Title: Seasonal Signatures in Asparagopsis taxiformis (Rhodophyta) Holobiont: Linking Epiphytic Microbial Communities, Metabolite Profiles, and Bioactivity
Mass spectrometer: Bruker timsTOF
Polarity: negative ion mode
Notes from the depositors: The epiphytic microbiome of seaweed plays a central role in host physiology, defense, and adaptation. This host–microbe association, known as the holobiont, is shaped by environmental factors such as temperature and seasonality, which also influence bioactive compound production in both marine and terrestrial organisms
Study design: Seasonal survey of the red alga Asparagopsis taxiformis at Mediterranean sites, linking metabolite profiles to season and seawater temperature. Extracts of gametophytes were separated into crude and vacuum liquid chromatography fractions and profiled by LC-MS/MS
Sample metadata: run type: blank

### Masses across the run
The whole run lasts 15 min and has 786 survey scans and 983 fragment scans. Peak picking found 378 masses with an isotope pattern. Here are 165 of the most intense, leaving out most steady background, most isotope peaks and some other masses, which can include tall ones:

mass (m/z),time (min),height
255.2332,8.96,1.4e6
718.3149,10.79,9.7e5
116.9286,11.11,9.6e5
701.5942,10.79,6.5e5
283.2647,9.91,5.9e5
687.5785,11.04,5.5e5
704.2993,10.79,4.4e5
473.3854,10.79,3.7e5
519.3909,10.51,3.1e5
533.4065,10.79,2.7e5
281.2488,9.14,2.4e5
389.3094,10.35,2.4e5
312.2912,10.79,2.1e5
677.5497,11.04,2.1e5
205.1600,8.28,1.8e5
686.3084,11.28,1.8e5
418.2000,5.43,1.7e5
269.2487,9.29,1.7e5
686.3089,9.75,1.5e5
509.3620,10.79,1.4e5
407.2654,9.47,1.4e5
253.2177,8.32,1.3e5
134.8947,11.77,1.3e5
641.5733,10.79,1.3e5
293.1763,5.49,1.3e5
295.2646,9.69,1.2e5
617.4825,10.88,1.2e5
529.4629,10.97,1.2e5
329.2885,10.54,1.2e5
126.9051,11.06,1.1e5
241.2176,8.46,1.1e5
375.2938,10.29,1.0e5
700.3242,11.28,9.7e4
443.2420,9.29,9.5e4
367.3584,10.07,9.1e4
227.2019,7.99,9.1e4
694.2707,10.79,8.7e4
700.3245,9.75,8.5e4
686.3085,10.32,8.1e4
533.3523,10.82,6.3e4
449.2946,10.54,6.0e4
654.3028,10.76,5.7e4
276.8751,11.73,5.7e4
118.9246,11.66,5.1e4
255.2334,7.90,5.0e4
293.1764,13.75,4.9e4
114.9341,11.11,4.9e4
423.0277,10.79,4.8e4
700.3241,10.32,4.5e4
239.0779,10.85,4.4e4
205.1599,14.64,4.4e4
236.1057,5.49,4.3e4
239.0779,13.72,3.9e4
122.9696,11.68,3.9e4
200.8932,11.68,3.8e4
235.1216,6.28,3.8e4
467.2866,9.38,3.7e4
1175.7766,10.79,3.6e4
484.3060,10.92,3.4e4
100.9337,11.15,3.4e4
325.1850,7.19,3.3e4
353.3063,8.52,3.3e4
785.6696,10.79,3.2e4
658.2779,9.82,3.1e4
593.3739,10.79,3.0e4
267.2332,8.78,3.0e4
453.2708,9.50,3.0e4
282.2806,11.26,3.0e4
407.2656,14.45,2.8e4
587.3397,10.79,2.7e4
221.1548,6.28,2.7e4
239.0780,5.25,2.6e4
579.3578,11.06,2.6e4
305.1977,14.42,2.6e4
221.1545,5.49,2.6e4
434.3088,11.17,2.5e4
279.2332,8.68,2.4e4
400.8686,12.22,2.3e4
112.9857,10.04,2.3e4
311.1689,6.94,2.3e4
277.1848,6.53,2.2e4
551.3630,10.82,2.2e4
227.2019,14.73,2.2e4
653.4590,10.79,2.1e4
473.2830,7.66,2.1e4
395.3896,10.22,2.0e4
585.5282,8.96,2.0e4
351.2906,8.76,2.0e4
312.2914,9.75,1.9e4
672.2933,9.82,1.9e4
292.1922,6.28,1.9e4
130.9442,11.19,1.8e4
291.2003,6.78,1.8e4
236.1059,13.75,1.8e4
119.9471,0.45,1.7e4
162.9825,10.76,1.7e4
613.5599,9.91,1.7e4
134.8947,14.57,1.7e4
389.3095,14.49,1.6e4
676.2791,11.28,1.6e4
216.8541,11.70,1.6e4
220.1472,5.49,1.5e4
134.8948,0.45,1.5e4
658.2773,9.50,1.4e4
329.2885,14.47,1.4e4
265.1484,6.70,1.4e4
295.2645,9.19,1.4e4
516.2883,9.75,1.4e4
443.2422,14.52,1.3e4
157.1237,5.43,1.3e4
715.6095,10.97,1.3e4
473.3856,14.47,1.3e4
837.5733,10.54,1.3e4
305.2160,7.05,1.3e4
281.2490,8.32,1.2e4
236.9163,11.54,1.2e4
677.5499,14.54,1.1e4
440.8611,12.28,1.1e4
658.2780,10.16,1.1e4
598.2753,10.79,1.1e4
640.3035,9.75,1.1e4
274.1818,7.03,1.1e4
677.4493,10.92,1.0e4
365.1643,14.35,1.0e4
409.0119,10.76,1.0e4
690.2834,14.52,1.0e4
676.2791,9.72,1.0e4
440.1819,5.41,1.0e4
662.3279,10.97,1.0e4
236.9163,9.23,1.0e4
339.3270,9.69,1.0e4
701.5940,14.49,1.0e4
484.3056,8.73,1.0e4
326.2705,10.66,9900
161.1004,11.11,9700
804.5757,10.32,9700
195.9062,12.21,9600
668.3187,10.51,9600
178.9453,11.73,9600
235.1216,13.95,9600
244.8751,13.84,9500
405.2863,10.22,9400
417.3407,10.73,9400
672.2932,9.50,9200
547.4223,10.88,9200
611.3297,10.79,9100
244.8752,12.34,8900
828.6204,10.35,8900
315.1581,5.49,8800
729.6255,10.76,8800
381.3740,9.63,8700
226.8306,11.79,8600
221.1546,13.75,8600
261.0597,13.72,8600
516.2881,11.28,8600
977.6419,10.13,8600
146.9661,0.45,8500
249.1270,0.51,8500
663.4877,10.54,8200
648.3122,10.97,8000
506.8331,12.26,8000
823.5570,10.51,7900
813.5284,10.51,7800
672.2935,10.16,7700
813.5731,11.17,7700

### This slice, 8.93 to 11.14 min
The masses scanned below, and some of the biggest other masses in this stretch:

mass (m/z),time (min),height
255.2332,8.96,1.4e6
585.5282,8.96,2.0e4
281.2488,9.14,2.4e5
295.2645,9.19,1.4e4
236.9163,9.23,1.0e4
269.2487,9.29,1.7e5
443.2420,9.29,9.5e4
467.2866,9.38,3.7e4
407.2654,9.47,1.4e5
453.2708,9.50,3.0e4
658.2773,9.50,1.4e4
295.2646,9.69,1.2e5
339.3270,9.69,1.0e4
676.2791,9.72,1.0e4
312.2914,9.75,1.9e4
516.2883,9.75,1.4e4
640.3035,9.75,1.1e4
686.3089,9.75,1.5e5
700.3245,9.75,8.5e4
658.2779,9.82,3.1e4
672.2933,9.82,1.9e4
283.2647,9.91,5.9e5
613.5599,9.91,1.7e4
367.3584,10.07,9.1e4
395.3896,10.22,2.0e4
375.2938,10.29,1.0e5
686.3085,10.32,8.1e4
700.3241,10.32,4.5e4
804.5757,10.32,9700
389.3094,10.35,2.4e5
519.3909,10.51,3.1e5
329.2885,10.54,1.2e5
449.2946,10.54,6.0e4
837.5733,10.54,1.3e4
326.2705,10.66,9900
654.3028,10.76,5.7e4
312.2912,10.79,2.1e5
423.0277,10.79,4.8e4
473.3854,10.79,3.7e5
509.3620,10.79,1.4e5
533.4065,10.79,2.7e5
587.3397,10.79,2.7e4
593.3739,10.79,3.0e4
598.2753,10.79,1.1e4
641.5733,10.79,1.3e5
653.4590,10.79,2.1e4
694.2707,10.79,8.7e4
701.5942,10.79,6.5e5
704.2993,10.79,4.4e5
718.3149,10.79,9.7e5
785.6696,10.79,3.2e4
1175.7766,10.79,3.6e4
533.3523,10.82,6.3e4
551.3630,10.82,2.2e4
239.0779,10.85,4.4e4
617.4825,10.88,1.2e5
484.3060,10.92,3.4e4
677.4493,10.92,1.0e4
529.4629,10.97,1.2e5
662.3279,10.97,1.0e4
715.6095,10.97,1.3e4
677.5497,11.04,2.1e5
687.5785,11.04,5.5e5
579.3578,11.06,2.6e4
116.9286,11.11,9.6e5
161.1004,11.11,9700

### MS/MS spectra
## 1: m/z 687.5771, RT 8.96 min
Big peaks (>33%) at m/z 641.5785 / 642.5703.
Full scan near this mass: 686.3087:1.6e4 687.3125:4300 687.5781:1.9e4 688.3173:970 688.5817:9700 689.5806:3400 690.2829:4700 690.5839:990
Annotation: Reads as inorganic or metal-containing ion.

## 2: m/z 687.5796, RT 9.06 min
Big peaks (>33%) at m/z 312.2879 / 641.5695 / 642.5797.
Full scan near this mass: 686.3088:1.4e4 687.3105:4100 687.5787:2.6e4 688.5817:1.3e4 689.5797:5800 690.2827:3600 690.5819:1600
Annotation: Best ion formula, uncertain: C40H79O8-. This scan alone may not settle the call.

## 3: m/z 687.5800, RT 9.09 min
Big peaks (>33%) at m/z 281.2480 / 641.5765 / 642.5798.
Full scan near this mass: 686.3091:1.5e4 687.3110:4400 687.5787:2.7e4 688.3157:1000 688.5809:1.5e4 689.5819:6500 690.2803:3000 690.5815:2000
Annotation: Reads as inorganic or metal-containing ion.

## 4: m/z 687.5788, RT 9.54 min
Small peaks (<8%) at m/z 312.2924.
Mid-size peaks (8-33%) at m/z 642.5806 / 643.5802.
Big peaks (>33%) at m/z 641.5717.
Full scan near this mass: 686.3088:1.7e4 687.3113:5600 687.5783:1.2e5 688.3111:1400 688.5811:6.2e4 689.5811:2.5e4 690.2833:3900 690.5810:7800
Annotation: Reads as inorganic or metal-containing ion.

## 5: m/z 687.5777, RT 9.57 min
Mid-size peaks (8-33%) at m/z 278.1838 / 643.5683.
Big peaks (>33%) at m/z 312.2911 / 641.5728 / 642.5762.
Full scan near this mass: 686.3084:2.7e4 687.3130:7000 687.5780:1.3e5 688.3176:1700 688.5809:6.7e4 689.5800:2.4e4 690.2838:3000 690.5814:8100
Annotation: Reads as inorganic or metal-containing ion.

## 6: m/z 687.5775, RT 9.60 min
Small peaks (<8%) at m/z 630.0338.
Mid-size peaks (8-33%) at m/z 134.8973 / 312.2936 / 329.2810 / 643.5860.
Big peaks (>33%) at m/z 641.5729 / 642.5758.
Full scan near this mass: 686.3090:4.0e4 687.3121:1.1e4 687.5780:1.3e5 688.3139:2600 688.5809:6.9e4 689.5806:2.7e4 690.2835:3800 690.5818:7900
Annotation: Reads as inorganic or metal-containing ion.

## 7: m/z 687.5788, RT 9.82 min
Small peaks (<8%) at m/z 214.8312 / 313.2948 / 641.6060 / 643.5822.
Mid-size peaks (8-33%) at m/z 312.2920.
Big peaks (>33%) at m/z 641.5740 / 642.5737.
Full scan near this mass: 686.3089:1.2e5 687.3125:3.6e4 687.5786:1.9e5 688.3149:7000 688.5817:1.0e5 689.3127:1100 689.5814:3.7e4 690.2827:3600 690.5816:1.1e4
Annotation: Reads as inorganic or metal-containing ion.

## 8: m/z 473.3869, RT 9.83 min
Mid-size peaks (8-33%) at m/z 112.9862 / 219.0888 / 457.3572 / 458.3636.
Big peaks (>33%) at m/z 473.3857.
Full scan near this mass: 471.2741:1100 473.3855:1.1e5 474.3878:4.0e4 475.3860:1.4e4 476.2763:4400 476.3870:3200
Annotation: Best ion formula, uncertain: C27H53O6-. This ion alone may not settle the call.

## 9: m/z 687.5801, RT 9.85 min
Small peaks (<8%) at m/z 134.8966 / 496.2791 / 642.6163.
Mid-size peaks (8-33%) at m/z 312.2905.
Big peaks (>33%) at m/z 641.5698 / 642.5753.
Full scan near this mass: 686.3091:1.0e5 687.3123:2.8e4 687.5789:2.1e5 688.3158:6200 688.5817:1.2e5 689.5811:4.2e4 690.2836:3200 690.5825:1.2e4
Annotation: Best ion formula, uncertain: C40H79O8-. This scan alone may not settle the call.

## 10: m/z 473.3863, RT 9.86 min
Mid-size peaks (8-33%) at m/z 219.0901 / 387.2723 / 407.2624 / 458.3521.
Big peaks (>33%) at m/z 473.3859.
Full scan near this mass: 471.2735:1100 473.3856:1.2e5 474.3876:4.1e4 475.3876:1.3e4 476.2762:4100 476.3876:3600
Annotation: Best ion formula, uncertain: C27H53O6-. This ion alone may not settle the call.

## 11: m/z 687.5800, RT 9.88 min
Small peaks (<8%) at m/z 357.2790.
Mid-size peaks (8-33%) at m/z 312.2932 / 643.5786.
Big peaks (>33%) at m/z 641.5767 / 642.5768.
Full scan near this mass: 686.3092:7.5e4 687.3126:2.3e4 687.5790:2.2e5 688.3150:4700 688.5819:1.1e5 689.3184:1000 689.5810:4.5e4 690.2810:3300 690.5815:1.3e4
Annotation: Reads as inorganic or metal-containing ion.

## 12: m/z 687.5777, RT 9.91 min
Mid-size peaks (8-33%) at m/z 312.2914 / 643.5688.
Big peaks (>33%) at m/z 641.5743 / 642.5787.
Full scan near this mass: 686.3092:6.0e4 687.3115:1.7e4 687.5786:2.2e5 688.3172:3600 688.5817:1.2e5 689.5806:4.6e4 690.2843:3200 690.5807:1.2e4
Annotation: Reads as inorganic or metal-containing ion.

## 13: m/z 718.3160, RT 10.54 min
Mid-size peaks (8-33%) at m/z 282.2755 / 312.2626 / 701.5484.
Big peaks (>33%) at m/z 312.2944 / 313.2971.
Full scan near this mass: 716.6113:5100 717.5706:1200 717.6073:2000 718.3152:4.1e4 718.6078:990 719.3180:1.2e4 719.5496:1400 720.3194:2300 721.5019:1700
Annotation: C37H42F2N7O6- fits the precursor's mass; [M-H]- of C37H43F2N7O6. Structure not assigned.

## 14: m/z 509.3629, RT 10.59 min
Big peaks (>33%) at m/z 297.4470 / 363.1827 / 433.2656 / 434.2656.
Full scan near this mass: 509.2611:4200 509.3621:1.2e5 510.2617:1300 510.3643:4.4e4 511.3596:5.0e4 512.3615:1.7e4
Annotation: Best ion formula, uncertain: C33H49O4-. This scan alone may not settle the call. Much of the strong signal is not assigned to this ion.

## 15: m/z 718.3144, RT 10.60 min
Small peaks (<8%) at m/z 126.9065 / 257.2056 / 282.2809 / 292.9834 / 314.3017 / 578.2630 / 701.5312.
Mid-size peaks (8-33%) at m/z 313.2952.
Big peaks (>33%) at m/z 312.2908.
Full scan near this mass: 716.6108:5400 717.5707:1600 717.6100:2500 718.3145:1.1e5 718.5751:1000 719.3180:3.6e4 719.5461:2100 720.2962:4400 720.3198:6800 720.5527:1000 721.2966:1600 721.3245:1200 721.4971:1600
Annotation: Level 4: C38H44F3N7O2S | [M-H]-.
Fragment ions:
  282.2809 = C18H36NO-

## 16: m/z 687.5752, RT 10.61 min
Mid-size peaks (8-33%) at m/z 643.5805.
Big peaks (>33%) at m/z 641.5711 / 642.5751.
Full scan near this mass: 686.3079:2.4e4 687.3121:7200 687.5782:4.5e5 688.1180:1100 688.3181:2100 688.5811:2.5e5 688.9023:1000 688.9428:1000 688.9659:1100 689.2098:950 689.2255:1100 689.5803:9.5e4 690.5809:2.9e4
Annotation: Reads as inorganic or metal-containing ion.

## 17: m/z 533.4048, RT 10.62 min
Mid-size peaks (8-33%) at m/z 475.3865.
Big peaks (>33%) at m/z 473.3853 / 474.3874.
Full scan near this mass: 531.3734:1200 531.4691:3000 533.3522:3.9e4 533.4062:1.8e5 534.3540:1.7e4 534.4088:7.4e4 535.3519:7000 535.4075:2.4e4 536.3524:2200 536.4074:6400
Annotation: Best ion formula, uncertain: C29H57O8-. This ion alone may not settle the call.
Fragment ions:
  473.3853 = C27H53O6-

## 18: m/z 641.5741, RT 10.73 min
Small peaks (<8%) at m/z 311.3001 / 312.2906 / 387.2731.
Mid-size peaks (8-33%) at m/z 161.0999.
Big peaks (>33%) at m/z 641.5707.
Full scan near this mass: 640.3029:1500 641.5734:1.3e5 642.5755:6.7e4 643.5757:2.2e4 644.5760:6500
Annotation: Best ion formula, uncertain: C39H77O6-. This scan alone may not settle the call.

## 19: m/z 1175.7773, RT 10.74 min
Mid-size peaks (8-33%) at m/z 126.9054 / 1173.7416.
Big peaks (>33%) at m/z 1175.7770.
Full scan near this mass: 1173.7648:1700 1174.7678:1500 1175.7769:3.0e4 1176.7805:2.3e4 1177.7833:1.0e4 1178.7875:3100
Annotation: Best ion formula, uncertain: C66H112O15P-. This scan alone may not settle the call.

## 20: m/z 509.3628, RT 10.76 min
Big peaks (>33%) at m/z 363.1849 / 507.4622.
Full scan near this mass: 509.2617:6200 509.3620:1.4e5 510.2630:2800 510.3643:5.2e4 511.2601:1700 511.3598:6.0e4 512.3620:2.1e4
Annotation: Appears at about the same time as scan 17, and the two masses fit one molecule, C27H54O6, as [M+CH3COO]- there and [M+Cl]- here. So this ion is probably C27H54ClO6-.

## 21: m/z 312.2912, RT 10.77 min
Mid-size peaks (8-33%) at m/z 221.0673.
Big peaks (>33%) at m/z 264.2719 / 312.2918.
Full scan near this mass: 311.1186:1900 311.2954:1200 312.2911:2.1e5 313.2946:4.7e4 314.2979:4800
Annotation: Ion formula C19H38NO2-; adduct and structure open. This scan alone may not settle the call.

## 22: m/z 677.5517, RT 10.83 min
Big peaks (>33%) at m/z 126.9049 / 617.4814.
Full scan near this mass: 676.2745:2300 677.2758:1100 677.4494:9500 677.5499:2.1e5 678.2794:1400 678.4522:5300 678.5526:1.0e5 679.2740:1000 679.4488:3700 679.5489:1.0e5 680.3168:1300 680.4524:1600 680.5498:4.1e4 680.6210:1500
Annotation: Reads as inorganic or metal-containing ion. This scan alone may not settle the call.

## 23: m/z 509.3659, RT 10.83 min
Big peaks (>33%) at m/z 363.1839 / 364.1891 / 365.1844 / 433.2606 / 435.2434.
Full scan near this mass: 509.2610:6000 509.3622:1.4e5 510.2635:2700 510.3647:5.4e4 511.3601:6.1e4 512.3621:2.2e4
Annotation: This mass peaks at the same time as that of scan 17, and the two masses fit one molecule, C27H54O6, as [M+CH3COO]- there and [M+Cl]- here. Going by this scan only: Best ion formula, uncertain: C33H49O4-. This scan alone may not settle the call. Much of the strong signal is not assigned to this ion.

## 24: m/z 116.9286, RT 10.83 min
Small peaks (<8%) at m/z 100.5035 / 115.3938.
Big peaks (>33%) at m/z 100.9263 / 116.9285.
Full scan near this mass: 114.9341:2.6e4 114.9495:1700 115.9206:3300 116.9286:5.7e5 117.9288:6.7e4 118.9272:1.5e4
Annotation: Reads as inorganic or metal-containing ion. This scan alone may not settle the call.

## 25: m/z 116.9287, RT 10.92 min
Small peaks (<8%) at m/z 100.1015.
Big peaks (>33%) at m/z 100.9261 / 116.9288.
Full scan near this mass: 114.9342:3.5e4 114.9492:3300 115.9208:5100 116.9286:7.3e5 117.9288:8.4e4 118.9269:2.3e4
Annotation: Reads as inorganic or metal-containing ion. This scan alone may not settle the call.

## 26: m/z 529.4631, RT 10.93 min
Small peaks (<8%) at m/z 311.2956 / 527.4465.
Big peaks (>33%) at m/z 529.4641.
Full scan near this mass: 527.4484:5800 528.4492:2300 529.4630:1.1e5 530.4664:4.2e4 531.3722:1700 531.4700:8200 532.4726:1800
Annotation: Likely formula C35H62O3 ([M-H]-, ion C35H61O3-).
Chance of each structure for C35H62O3 [M-H]-:
  2-[(3,5-ditert-butyl-4-hydroxyphenyl)methyl]icosanoic acid, CCCCCCCCCCCCCCCCCCC(Cc1cc(C(C)(C)C)c(O)c(C(C)(C)C)c1)C(=O)O: 0.39
  4-(3,5-ditert-butyl-4-hydroxyphenyl)-2-methylicosanoic acid, CCCCCCCCCCCCCCCCC(CC(C)C(=O)O)c1cc(C(C)(C)C)c(O)c(C(C)(C)C)c1: 0.05
  2-[(3,5-dibutyl-4-hydroxyphenyl)methyl]icosanoic acid, CCCCCCCCCCCCCCCCCCC(Cc1cc(CCCC)c(O)c(CCCC)c1)C(=O)O: 0.04
  CCCCCCCCCCCC(CCCCCC)C(Cc1cc(C(C)(C)C)c(O)c(C(C)(C)C)c1)C(=O)O: 0.04
  CCCCCCCCCCCCCCCC(CC)C(Cc1cc(C(C)(C)C)c(O)c(C(C)(C)C)c1)C(=O)O: 0.04
  none of these: 0.44
Fragment ions:
  311.2956 = C20H39O2-
  529.4641 = C35H61O3- precursor

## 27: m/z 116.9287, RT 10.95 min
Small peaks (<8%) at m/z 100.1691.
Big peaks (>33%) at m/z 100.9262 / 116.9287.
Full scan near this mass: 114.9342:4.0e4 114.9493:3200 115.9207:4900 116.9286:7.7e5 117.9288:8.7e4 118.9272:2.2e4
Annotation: Reads as inorganic or metal-containing ion. This scan alone may not settle the call.

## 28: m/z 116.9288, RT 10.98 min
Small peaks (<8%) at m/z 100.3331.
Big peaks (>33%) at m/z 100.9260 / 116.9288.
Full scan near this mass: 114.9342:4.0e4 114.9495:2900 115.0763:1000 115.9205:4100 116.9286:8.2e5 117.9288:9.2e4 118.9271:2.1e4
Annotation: Reads as inorganic or metal-containing ion. This scan alone may not settle the call.

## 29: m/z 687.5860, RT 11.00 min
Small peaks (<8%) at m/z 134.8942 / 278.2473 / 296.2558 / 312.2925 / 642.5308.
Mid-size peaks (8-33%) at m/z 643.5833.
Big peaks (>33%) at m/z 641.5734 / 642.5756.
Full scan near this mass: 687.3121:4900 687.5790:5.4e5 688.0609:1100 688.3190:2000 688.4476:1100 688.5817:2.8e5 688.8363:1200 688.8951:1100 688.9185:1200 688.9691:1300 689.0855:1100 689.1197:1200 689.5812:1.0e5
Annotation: Reads as inorganic or metal-containing ion.

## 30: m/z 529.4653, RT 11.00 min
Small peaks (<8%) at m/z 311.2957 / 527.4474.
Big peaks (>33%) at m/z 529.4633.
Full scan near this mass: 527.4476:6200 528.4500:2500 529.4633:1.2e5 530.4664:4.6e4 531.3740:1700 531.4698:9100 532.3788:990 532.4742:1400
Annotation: Likely formula C35H62O3 ([M-H]-, ion C35H61O3-).
Chance of each structure for C35H62O3 [M-H]-:
  2-[(3,5-ditert-butyl-4-hydroxyphenyl)methyl]icosanoic acid, CCCCCCCCCCCCCCCCCCC(Cc1cc(C(C)(C)C)c(O)c(C(C)(C)C)c1)C(=O)O: 0.39
  4-(3,5-ditert-butyl-4-hydroxyphenyl)-2-methylicosanoic acid, CCCCCCCCCCCCCCCCC(CC(C)C(=O)O)c1cc(C(C)(C)C)c(O)c(C(C)(C)C)c1: 0.05
  2-[(3,5-dibutyl-4-hydroxyphenyl)methyl]icosanoic acid, CCCCCCCCCCCCCCCCCCC(Cc1cc(CCCC)c(O)c(CCCC)c1)C(=O)O: 0.04
  CCCCCCCCCCCC(CCCCCC)C(Cc1cc(C(C)(C)C)c(O)c(C(C)(C)C)c1)C(=O)O: 0.04
  CCCCCCCCCCCCCCCC(CC)C(Cc1cc(C(C)(C)C)c(O)c(C(C)(C)C)c1)C(=O)O: 0.04
  none of these: 0.44
Fragment ions:
  311.2957 = C20H39O2-
  529.4633 = C35H61O3- precursor

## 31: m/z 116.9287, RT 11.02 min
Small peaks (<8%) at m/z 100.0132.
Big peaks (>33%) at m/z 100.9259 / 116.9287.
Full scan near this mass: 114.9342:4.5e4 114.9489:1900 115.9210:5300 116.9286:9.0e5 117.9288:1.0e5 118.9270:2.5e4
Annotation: Reads as inorganic or metal-containing ion. This scan alone may not settle the call.

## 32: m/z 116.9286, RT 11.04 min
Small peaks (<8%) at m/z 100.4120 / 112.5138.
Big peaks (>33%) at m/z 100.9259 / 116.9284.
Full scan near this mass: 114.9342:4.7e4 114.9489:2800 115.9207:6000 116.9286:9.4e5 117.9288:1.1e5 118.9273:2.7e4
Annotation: Reads as inorganic or metal-containing ion. This scan alone may not settle the call.

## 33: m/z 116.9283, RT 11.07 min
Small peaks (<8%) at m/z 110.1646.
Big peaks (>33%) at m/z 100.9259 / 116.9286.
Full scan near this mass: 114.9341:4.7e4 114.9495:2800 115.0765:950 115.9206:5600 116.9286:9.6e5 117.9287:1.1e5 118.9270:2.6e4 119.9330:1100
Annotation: Reads as inorganic or metal-containing ion. This scan alone may not settle the call.

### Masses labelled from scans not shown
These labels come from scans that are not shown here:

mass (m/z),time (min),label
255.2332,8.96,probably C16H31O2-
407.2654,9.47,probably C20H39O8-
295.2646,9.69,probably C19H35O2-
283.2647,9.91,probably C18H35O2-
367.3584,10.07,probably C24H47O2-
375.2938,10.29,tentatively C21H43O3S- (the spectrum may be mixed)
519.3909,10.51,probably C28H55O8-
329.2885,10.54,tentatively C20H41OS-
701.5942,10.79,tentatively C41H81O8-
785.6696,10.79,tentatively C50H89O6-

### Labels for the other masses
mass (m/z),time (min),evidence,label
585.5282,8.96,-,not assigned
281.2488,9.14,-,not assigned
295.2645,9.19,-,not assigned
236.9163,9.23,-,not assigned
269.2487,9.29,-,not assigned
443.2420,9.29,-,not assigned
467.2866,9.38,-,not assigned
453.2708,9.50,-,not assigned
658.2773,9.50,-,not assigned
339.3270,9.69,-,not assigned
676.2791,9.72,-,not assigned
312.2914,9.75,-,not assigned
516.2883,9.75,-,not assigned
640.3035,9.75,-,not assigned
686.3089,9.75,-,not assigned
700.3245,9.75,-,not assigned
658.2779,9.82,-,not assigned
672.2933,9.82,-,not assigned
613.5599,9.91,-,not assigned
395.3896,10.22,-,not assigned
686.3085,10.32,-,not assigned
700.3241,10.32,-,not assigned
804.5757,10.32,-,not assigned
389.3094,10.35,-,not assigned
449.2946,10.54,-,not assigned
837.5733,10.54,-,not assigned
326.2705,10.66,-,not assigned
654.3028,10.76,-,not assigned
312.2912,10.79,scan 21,probably C19H38NO2-
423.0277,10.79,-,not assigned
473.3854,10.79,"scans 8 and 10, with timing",probably [M-H]- of the molecule that gives 533.4065 (tentatively C27H54O6)
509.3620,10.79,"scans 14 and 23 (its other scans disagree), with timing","tentatively C33H49O4- (the spectrum may be mixed), though it may just be [M+Cl]- of the molecule that gives 533.4065 (tentatively C27H54O6)"
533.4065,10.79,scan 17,"tentatively C29H57O8-, which with 473.3854 fits [M+CH3COO]- of C27H54O6"
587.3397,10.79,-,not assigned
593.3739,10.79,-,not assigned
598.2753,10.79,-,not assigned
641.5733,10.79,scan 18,tentatively C39H77O6-
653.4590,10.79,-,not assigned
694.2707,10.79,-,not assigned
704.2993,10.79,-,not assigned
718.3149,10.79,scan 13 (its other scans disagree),probably C37H43F2N7O6 [M-H]-
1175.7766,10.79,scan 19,tentatively C66H112O15P-
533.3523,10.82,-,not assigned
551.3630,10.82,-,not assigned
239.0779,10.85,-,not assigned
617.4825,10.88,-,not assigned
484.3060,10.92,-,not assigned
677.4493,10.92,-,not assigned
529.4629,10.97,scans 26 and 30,probably C35H62O3 [M-H]-
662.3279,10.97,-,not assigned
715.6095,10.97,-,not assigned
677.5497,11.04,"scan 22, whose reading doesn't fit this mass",not assigned
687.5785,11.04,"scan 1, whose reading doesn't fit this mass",not assigned
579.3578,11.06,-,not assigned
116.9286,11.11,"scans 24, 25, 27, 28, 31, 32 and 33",probably an inorganic or metal-containing ion
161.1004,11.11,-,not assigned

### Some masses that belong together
- At 10.79 min, 2 masses probably come from one molecule, C27H54O6: 533.4065 [M+CH3COO]- and 473.3854 [M-H]-.